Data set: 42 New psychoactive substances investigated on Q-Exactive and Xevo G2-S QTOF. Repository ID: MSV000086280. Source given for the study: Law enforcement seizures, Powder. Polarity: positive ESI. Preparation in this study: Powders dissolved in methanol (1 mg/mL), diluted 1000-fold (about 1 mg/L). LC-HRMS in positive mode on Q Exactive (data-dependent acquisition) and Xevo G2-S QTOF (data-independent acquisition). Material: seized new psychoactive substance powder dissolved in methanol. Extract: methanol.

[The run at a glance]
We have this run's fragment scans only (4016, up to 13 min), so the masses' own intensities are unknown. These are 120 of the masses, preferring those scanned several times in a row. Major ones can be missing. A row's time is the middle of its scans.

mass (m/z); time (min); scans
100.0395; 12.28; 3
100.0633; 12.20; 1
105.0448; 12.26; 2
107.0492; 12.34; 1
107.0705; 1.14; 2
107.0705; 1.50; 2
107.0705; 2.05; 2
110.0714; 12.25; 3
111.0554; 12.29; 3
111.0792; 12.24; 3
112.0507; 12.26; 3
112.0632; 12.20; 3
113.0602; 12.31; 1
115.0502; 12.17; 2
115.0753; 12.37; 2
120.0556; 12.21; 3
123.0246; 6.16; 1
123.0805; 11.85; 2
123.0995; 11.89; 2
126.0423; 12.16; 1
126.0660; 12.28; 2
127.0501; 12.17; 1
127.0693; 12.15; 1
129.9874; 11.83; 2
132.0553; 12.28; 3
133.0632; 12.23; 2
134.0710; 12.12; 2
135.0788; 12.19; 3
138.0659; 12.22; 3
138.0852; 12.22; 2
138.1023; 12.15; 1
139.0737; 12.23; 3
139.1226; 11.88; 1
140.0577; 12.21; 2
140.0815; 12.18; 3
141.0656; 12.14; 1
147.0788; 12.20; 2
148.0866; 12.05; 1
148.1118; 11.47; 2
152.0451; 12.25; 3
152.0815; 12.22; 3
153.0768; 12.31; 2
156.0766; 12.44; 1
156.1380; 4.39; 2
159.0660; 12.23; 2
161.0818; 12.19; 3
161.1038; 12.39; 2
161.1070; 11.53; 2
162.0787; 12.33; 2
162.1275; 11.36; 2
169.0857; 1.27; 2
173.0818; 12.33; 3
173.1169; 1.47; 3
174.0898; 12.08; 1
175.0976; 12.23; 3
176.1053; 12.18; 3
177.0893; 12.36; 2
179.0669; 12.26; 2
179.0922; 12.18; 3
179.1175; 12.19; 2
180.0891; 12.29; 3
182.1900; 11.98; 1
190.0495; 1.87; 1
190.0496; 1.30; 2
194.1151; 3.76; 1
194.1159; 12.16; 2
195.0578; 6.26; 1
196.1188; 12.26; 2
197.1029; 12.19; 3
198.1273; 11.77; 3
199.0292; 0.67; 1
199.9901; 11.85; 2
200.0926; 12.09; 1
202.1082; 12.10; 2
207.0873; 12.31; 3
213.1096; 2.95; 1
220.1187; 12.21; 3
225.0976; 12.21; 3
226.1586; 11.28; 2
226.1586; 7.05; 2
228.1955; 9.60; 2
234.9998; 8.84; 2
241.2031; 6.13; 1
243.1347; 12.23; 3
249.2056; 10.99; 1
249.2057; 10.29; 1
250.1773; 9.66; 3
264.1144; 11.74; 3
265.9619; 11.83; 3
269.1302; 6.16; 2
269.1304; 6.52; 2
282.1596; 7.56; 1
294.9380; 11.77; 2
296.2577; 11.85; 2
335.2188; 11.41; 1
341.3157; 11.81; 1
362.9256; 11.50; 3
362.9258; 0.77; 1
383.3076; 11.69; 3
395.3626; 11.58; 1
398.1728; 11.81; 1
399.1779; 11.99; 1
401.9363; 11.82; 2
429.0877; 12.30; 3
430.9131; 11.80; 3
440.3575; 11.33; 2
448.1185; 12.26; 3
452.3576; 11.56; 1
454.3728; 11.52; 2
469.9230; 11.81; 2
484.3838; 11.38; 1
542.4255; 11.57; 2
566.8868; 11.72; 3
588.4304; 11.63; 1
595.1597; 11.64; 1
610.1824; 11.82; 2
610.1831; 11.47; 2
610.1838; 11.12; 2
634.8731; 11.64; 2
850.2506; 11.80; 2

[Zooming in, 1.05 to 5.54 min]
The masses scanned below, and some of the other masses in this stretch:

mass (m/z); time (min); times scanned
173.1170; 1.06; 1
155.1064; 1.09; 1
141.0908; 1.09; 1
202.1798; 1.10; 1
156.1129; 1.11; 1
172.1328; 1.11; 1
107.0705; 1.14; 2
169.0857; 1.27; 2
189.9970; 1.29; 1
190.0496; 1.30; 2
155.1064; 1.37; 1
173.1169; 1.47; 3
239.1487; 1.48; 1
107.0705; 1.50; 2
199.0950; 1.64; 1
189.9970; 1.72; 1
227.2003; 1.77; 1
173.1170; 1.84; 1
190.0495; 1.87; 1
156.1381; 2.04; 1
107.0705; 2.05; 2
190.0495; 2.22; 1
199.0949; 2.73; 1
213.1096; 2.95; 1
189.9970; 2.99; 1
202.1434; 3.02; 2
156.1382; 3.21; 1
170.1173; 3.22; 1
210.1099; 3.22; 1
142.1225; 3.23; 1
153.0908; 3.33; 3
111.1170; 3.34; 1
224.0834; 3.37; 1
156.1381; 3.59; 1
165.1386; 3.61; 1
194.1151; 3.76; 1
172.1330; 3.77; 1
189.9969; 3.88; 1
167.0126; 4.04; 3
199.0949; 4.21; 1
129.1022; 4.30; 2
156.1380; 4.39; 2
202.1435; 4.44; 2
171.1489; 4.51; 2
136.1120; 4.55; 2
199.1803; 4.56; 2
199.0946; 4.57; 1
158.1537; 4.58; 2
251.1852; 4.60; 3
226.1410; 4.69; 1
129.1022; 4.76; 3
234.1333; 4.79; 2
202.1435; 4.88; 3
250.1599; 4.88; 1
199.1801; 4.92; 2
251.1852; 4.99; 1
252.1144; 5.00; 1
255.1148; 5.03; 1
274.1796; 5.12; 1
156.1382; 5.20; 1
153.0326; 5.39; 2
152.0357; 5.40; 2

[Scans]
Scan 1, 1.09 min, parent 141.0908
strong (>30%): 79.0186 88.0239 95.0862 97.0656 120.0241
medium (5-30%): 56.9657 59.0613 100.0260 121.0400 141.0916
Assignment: Composition C8H13O2+; not identified further. Confidence 0.91.
Fragment ions:
- 79.0186 = C5H3O+
- 95.0862 = C7H11+ (loss of CH2O2)
- 97.0656 = C6H9O+ (loss of C2H4O)
- 141.0916 = C8H13O2+ precursor

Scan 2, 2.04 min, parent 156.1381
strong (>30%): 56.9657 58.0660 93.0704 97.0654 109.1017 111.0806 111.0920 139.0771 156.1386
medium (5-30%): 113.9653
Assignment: Composition C9H18NO+; not identified further. Confidence 0.98.
Fragment ions:
- 93.0704 = C7H9+
- 97.0654 = C6H9O+ (loss of C3H9N)
- 109.1017 = C8H13+ (loss of CH5NO)
- 111.0806 = C7H11O+ (loss of C2H7N)
- 156.1386 = C9H18NO+ precursor

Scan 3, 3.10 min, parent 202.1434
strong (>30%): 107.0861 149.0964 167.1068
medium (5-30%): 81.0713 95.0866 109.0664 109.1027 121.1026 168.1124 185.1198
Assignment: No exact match. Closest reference: gamma-Decalactone, CCCCCCC1CCC(=O)O1 ([M+NH4]+ 188.1645), shifted by +13.9793 (+O -H2). 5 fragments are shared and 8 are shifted. So [M+NH4]+ of C10H16O3. The formula is firmer than the structure.
Fragment ions:
- 81.0713 = C6H9+
- 95.0866 = C7H11+
- 107.0861 = C8H11+
- 109.0664 = C7H9O+
- 109.1027 = C8H13+ (loss of C2H7NO3)
- 149.0964 = C10H13O+ (loss of 2 H2O + NH3)
- 167.1068 = C10H15O2+ (loss of H2O + NH3)

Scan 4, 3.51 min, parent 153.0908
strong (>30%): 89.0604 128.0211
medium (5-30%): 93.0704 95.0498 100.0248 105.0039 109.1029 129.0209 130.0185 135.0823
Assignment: Likely formula C9H12O2 ([M+H]+, ion C9H13O2+). Confidence 0.95.
Fragment ions:
- 93.0704 = C7H9+ (loss of C2H4O2)
- 95.0498 = C6H7O+ (loss of C3H6O)
- 109.1029 = C8H13+ (loss of CO2)
- 135.0823 = C9H11O+ (loss of H2O)

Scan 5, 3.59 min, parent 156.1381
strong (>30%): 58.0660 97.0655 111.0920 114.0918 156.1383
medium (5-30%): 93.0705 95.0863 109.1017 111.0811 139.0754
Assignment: Composition C9H18NO+; not identified further. Confidence 0.98.
Fragment ions:
- 93.0705 = C7H9+
- 95.0863 = C7H11+ (loss of C2H7NO)
- 97.0655 = C6H9O+ (loss of C3H9N)
- 109.1017 = C8H13+ (loss of CH5NO)
- 111.0811 = C7H11O+ (loss of C2H7N)
- 156.1383 = C9H18NO+ precursor

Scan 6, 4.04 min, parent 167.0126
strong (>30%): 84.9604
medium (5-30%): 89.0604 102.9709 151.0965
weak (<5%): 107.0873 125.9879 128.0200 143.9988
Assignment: Reads as inorganic or metal-containing ion. Confidence 0.80.

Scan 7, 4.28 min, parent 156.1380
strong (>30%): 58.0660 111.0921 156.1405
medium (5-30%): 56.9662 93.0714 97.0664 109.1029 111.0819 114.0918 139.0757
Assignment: Composition C9H18NO+; not identified further. Confidence 0.98.
Fragment ions:
- 93.0714 = C7H9+
- 97.0664 = C6H9O+ (loss of C3H9N)
- 109.1029 = C8H13+ (loss of CH5NO)
- 111.0819 = C7H11O+ (loss of C2H7N)
- 156.1405 = C9H18NO+ precursor

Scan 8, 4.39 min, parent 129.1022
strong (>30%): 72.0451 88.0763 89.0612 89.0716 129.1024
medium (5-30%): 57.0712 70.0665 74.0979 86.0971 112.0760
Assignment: Composition C6H13N2O+; not identified further. Confidence 1.00.
Fragment ions:
- 57.0712 = C4H9+ (loss of C2H4N2O)
- 70.0665 = C4H8N+ (loss of C2H5NO)
- 72.0451 = C3H6NO+ (loss of C3H7N)
- 74.0979 = C4H12N+ (loss of C2HNO)
- 86.0971 = C5H12N+ (loss of HNCO)
- 88.0763 = C4H10NO+ (loss of C2H3N)
- 89.0716 = C3H9N2O+ (loss of C3H4)
- 112.0760 = C6H10NO+ (loss of NH3)
- 129.1024 = C6H13N2O+ precursor

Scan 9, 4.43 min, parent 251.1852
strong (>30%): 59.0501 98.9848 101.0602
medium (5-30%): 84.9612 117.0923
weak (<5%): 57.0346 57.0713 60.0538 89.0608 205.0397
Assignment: Likely formula C12H26O5 ([M+H]+, ion C12H27O5+). Confidence 0.98.
Fragment ions:
- 57.0346 = C3H5O+
- 59.0501 = C3H7O+
- 89.0608 = C4H9O2+
- 101.0602 = C5H9O2+
- 117.0923 = C6H13O2+
Chance of each structure for C12H26O5 [M+H]+:
- Tetrapropylene glycol, CC(O)COC(C)COC(C)COC(C)CO: 0.22
- CC(O)COC(C)COCC(C)OCC(C)O: 0.04
- something else: 0.74

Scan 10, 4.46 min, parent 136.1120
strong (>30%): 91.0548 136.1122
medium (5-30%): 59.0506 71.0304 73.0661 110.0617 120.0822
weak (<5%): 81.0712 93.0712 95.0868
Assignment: Composition C9H14N+; not identified further. Confidence 1.00. Likely class: Benzene and substituted derivatives.
Fragment ions:
- 81.0712 = C6H9+ (loss of C3H5N)
- 91.0548 = C7H7+ (loss of C2H7N)
- 93.0712 = C7H9+ (loss of C2H5N)
- 95.0868 = C7H11+ (loss of C2H3N)
- 120.0822 = C8H10N+ (loss of CH4)
- 136.1122 = C9H14N+ precursor

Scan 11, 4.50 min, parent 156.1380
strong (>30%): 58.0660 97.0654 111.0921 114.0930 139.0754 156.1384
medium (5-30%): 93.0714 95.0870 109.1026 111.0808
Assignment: Composition C9H18NO+; not identified further. Confidence 0.98.
Fragment ions:
- 93.0714 = C7H9+
- 95.0870 = C7H11+ (loss of C2H7NO)
- 97.0654 = C6H9O+ (loss of C3H9N)
- 109.1026 = C8H13+ (loss of CH5NO)
- 111.0808 = C7H11O+ (loss of C2H7N)
- 156.1384 = C9H18NO+ precursor

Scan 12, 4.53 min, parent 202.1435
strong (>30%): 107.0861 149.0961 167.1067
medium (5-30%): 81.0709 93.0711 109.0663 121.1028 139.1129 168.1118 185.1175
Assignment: Likely formula C10H16O3 ([M+NH4]+, ion C10H20NO3+). Confidence 0.99.
Fragment ions:
- 81.0709 = C6H9+
- 93.0711 = C7H9+
- 107.0861 = C8H11+
- 109.0663 = C7H9O+
- 121.1028 = C9H13+
- 139.1129 = C9H15O+ (loss of CH5NO2)
- 149.0961 = C10H13O+ (loss of 2 H2O + NH3)
- 167.1067 = C10H15O2+ (loss of H2O + NH3)
- 185.1175 = C10H17O3+ (loss of NH3)
Chance of each structure for C10H16O3 [M+NH4]+:
- CC(=O)CCCCC1CCC(=O)O1 (in silico): 0.17
- CC(=O)CCC1CC(=O)OC1(C)C: 0.03
- 6,6-dimethyl-5-(2-oxopropyl)oxan-2-one, CC(=O)CC1CCC(=O)OC1(C)C: 0.03
- something else: 0.77

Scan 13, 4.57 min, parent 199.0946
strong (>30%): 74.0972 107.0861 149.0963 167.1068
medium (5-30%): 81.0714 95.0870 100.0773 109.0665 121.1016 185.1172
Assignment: No annotation.

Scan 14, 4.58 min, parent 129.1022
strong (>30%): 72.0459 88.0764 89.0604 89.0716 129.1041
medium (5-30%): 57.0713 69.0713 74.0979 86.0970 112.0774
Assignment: Composition C6H13N2O+; not identified further. Confidence 1.00.
Fragment ions:
- 57.0713 = C4H9+ (loss of C2H4N2O)
- 69.0713 = C5H9+ (loss of CH4N2O)
- 72.0459 = C3H6NO+ (loss of C3H7N)
- 74.0979 = C4H12N+ (loss of C2HNO)
- 86.0970 = C5H12N+ (loss of HNCO)
- 88.0764 = C4H10NO+ (loss of C2H3N)
- 89.0716 = C3H9N2O+ (loss of C3H4)
- 112.0774 = C6H10NO+ (loss of NH3)
- 129.1041 = C6H13N2O+ precursor

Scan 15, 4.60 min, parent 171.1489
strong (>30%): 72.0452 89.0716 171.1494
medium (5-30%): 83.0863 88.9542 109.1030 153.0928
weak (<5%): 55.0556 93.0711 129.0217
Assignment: Likely formula C9H18N2O ([M+H]+, ion C9H19N2O+). Confidence 0.90.
Fragment ions:
- 55.0556 = C4H7+
- 72.0452 = C3H6NO+ (loss of C6H13N)
- 83.0863 = C6H11+ (loss of C3H8N2O)
- 89.0716 = C3H9N2O+ (loss of C6H10)
- 93.0711 = C7H9+
- 171.1494 = C9H19N2O+ precursor
Chance of each structure for C9H18N2O [M+H]+:
- 3-Cyclohexyl-1,1-dimethylurea, CN(C)C(=O)NC1CCCCC1: 0.49
- something else: 0.51

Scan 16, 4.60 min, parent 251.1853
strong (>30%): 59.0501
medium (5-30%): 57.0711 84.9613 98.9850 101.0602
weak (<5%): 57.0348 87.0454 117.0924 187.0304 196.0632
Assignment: Likely formula C12H26O5 ([M+H]+, ion C12H27O5+). Confidence 0.98. Likely class: Organooxygen compounds.
Fragment ions:
- 57.0348 = C3H5O+
- 57.0711 = C4H9+
- 59.0501 = C3H7O+
- 101.0602 = C5H9O2+
Chance of each structure for C12H26O5 [M+H]+:
- Tetrapropylene glycol, CC(O)COC(C)COC(C)COC(C)CO: 0.22
- CC(O)COC(C)COCC(C)OCC(C)O: 0.04
- something else: 0.74

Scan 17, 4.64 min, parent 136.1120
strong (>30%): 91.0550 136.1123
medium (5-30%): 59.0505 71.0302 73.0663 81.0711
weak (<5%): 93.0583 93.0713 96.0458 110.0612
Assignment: Composition C9H14N+; not identified further. Confidence 1.00. Likely class: Benzene and substituted derivatives.
Fragment ions:
- 81.0711 = C6H9+ (loss of C3H5N)
- 91.0550 = C7H7+ (loss of C2H7N)
- 93.0713 = C7H9+ (loss of C2H5N)
- 136.1123 = C9H14N+ precursor

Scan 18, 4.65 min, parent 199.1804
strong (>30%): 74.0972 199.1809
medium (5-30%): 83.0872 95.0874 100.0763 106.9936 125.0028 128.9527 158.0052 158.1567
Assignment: Likely formula C11H22N2O ([M+H]+, ion C11H23N2O+). Confidence 0.90.
Fragment ions:
- 74.0972 = C4H12N+
- 83.0872 = C6H11+
- 100.0763 = C5H10NO+ (loss of C6H13N)
- 199.1809 = C11H23N2O+ precursor
Chance of each structure for C11H22N2O [M+H]+:
- 3-cyclohexyl-1,1-diethylurea, CCN(CC)C(=O)NC1CCCCC1: 0.36
- something else: 0.64

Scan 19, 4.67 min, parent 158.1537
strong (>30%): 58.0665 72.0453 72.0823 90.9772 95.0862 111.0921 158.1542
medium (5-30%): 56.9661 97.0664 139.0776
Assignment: Likely formula C9H19NO ([M+H]+, ion C9H20NO+). Confidence 0.90.
Fragment ions:
- 58.0665 = C3H8N+
- 72.0453 = C3H6NO+ (loss of C6H14)
- 72.0823 = C4H10N+ (loss of C5H10O)
- 95.0862 = C7H11+
- 158.1542 = C9H20NO+ precursor

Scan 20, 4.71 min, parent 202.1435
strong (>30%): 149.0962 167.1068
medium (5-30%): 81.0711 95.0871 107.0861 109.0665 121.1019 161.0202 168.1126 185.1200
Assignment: Likely formula C10H16O3 ([M+NH4]+, ion C10H20NO3+). Confidence 0.98.
Fragment ions:
- 81.0711 = C6H9+
- 95.0871 = C7H11+
- 107.0861 = C8H11+
- 109.0665 = C7H9O+
- 121.1019 = C9H13+
- 149.0962 = C10H13O+ (loss of 2 H2O + NH3)
- 167.1068 = C10H15O2+ (loss of H2O + NH3)
Chance of each structure for C10H16O3 [M+NH4]+:
- CC(=O)CCCCC1CCC(=O)O1 (in silico): 0.17
- CC(=O)CCC1CC(=O)OC1(C)C: 0.03
- 6,6-dimethyl-5-(2-oxopropyl)oxan-2-one, CC(=O)CC1CCC(=O)OC1(C)C: 0.03
- something else: 0.77

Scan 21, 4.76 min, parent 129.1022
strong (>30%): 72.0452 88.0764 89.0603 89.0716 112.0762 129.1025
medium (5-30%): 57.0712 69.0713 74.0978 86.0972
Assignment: Composition C6H13N2O+; not identified further. Confidence 1.00.
Fragment ions:
- 57.0712 = C4H9+ (loss of C2H4N2O)
- 69.0713 = C5H9+ (loss of CH4N2O)
- 72.0452 = C3H6NO+ (loss of C3H7N)
- 74.0978 = C4H12N+ (loss of C2HNO)
- 86.0972 = C5H12N+ (loss of HNCO)
- 88.0764 = C4H10NO+ (loss of C2H3N)
- 89.0716 = C3H9N2O+ (loss of C3H4)
- 112.0762 = C6H10NO+ (loss of NH3)
- 129.1025 = C6H13N2O+ precursor

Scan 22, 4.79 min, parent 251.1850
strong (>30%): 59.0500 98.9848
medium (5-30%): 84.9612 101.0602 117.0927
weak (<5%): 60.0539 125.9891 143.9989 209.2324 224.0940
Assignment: Likely formula C12H26O5 ([M+H]+, ion C12H27O5+). Confidence 0.98.
Fragment ions:
- 59.0500 = C3H7O+
- 101.0602 = C5H9O2+
- 117.0927 = C6H13O2+
Chance of each structure for C12H26O5 [M+H]+:
- Tetrapropylene glycol, CC(O)COC(C)COC(C)COC(C)CO: 0.22
- CC(O)COC(C)COCC(C)OCC(C)O: 0.04
- something else: 0.74

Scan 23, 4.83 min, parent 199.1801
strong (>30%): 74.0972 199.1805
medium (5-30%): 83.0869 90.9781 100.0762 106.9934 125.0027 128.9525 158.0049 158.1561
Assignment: Likely formula C11H22N2O ([M+H]+, ion C11H23N2O+). Confidence 0.90.
Fragment ions:
- 74.0972 = C4H12N+
- 83.0869 = C6H11+
- 100.0762 = C5H10NO+ (loss of C6H13N)
- 199.1805 = C11H23N2O+ precursor
Chance of each structure for C11H22N2O [M+H]+:
- 3-cyclohexyl-1,1-diethylurea, CCN(CC)C(=O)NC1CCCCC1: 0.36
- something else: 0.64

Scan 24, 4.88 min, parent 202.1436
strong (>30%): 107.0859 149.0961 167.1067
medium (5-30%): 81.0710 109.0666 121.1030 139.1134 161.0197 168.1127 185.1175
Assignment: Likely formula C10H16O3 ([M+NH4]+, ion C10H20NO3+). Confidence 0.98. Likely class: Lactones.
Fragment ions:
- 81.0710 = C6H9+
- 107.0859 = C8H11+
- 109.0666 = C7H9O+
- 121.1030 = C9H13+
- 139.1134 = C9H15O+ (loss of CH5NO2)
- 149.0961 = C10H13O+ (loss of 2 H2O + NH3)
- 167.1067 = C10H15O2+ (loss of H2O + NH3)
- 185.1175 = C10H17O3+ (loss of NH3)
Chance of each structure for C10H16O3 [M+NH4]+:
- CC(=O)CCCCC1CCC(=O)O1 (in silico): 0.17
- CC(=O)CCC1CC(=O)OC1(C)C: 0.03
- 6,6-dimethyl-5-(2-oxopropyl)oxan-2-one, CC(=O)CC1CCC(=O)OC1(C)C: 0.03
- something else: 0.77

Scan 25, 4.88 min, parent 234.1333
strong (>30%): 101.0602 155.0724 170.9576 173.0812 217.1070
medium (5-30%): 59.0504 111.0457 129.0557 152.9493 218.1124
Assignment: Composition C10H20NO5+; not identified further. Confidence 1.00.
Fragment ions:
- 59.0504 = C3H7O+
- 101.0602 = C5H9O2+
- 111.0457 = C6H7O2+
- 129.0557 = C6H9O3+
- 173.0812 = C8H13O4+ (loss of C2H7NO)
- 217.1070 = C10H17O5+ (loss of NH3)

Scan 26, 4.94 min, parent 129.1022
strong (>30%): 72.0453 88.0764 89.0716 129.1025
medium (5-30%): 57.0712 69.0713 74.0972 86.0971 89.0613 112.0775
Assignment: Composition C6H13N2O+; not identified further. Confidence 1.00.
Fragment ions:
- 57.0712 = C4H9+ (loss of C2H4N2O)
- 69.0713 = C5H9+ (loss of CH4N2O)
- 72.0453 = C3H6NO+ (loss of C3H7N)
- 74.0972 = C4H12N+ (loss of C2HNO)
- 86.0971 = C5H12N+ (loss of HNCO)
- 88.0764 = C4H10NO+ (loss of C2H3N)
- 89.0716 = C3H9N2O+ (loss of C3H4)
- 112.0775 = C6H10NO+ (loss of NH3)
- 129.1025 = C6H13N2O+ precursor

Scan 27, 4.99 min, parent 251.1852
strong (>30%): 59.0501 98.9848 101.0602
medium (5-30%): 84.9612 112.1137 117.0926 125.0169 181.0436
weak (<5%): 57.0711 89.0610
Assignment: Likely formula C12H26O5 ([M+H]+, ion C12H27O5+). Confidence 0.96.
Fragment ions:
- 57.0711 = C4H9+
- 59.0501 = C3H7O+
- 89.0610 = C4H9O2+
- 101.0602 = C5H9O2+
- 117.0926 = C6H13O2+
Chance of each structure for C12H26O5 [M+H]+:
- Tetrapropylene glycol, CC(O)COC(C)COC(C)COC(C)CO: 0.22
- CC(O)COC(C)COCC(C)OCC(C)O: 0.04
- something else: 0.74

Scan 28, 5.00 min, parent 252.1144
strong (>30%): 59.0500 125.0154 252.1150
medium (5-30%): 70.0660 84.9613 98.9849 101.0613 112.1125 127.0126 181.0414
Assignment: Likely formula C14H18ClNO ([M+H]+, ion C14H19ClNO+). Confidence 0.99.
Fragment ions:
- 59.0500 = C3H7O+
- 70.0660 = C4H8N+
- 112.1125 = C7H14N+
- 125.0154 = C7H6Cl+
- 181.0414 = C10H10ClO+ (loss of C4H9N)
- 252.1150 = C14H19ClNO+ precursor
Chance of each structure for C14H18ClNO [M+H]+:
- CCC(C(=O)c1ccc(Cl)cc1)N1CCCC1 (in silico): 0.12
- 1-(4-chlorophenyl)-2-methyl-2-pyrrolidin-1-ylpropan-1-one, CC(C)(C(=O)c1ccc(Cl)cc1)N1CCCC1: 0.05
- something else: 0.83

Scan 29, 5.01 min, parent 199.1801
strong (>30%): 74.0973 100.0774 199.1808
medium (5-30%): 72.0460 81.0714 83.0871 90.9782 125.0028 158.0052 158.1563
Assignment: Likely formula C11H22N2O ([M+H]+, ion C11H23N2O+). Confidence 0.90.
Fragment ions:
- 72.0460 = C3H6NO+
- 74.0973 = C4H12N+
- 81.0714 = C6H9+
- 83.0871 = C6H11+
- 100.0774 = C5H10NO+ (loss of C6H13N)
- 199.1808 = C11H23N2O+ precursor
Chance of each structure for C11H22N2O [M+H]+:
- 3-cyclohexyl-1,1-diethylurea, CCN(CC)C(=O)NC1CCCCC1: 0.36
- something else: 0.64

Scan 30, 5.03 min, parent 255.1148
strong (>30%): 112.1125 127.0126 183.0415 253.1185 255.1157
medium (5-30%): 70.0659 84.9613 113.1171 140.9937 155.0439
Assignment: Fragments with one fitting formula: 112.1125 C7H14N+, 70.0659 C4H8N+.

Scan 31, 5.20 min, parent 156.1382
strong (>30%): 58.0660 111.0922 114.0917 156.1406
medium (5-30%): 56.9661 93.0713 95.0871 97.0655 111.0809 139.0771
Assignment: Composition C9H18NO+; not identified further. Confidence 0.98.
Fragment ions:
- 93.0713 = C7H9+
- 95.0871 = C7H11+ (loss of C2H7NO)
- 97.0655 = C6H9O+ (loss of C3H9N)
- 111.0809 = C7H11O+ (loss of C2H7N)
- 156.1406 = C9H18NO+ precursor

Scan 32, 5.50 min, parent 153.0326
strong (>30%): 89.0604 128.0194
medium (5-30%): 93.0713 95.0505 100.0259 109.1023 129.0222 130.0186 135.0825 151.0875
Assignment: Fragments with one fitting formula: 89.0604 C4H9O2+.

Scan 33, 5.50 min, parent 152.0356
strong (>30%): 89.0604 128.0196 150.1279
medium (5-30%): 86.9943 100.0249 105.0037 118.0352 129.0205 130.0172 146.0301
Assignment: Fragments with one fitting formula: 89.0604 C4H9O2+.

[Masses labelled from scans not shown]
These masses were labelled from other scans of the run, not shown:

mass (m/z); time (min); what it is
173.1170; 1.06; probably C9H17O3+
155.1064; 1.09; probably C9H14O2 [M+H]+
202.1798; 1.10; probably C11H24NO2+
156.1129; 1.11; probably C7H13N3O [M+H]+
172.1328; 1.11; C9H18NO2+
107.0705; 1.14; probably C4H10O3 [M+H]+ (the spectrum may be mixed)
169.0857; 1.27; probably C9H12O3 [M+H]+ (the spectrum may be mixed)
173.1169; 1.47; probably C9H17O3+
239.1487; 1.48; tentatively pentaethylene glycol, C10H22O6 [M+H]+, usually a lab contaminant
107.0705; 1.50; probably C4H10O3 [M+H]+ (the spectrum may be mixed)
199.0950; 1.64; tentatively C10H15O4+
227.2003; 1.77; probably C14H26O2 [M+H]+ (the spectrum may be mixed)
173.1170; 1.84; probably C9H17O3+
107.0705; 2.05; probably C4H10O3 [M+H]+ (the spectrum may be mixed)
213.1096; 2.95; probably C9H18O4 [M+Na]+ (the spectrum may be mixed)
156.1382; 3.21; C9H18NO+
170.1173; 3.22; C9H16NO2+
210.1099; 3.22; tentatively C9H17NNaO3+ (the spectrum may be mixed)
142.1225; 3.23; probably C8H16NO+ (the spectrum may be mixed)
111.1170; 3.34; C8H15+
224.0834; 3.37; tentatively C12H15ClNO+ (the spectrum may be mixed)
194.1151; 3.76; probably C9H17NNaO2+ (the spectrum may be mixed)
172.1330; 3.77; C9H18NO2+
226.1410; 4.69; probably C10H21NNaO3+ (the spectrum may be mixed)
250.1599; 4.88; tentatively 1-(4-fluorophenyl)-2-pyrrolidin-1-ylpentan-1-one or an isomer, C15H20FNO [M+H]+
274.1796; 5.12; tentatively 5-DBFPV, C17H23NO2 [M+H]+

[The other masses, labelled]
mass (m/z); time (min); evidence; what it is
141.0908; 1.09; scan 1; C8H13O2+
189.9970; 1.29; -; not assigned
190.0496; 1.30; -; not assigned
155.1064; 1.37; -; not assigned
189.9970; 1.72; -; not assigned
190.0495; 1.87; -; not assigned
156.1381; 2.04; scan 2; C9H18NO+
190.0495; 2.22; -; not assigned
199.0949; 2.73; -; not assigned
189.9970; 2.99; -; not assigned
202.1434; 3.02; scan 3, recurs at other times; probably C10H16O3 [M+NH4]+ (perhaps background, or a peak's tail)
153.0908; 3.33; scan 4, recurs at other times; probably C9H12O2 [M+H]+ (perhaps background, or a peak's tail)
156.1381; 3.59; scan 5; C9H18NO+
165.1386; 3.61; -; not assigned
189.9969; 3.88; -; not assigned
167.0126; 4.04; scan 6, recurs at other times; probably an inorganic or metal-containing ion (perhaps background, or a peak's tail)
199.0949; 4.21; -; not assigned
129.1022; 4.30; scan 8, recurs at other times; C6H13N2O+ (perhaps background, or a peak's tail)
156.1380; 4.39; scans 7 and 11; C9H18NO+
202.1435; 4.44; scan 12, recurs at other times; probably C10H16O3 [M+NH4]+ (perhaps background, or a peak's tail)
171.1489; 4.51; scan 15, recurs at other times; probably C9H18N2O [M+H]+ (perhaps background, or a peak's tail)
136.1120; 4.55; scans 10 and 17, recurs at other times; C9H14N+ (perhaps background, or a peak's tail)
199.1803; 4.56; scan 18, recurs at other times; probably C11H22N2O [M+H]+ (perhaps background, or a peak's tail)
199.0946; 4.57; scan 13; not assigned
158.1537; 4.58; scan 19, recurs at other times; probably C9H19NO [M+H]+ (perhaps background, or a peak's tail)
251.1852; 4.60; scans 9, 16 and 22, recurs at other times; probably C12H26O5 [M+H]+ (perhaps background, or a peak's tail)
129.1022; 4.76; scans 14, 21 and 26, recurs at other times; C6H13N2O+ (perhaps background, or a peak's tail)
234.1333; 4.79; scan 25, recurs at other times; C10H20NO5+ (perhaps background, or a peak's tail)
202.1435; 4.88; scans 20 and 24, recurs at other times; probably C10H16O3 [M+NH4]+ (perhaps background, or a peak's tail)
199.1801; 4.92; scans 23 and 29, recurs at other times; probably C11H22N2O [M+H]+ (perhaps background, or a peak's tail)
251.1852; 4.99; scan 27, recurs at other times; probably C12H26O5 [M+H]+ (perhaps background, or a peak's tail)
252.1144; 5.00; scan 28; probably C14H18ClNO [M+H]+
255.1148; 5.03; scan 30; not assigned
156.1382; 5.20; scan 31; C9H18NO+
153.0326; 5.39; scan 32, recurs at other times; not assigned (perhaps background, or a peak's tail)
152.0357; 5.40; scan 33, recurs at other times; not assigned (perhaps background, or a peak's tail)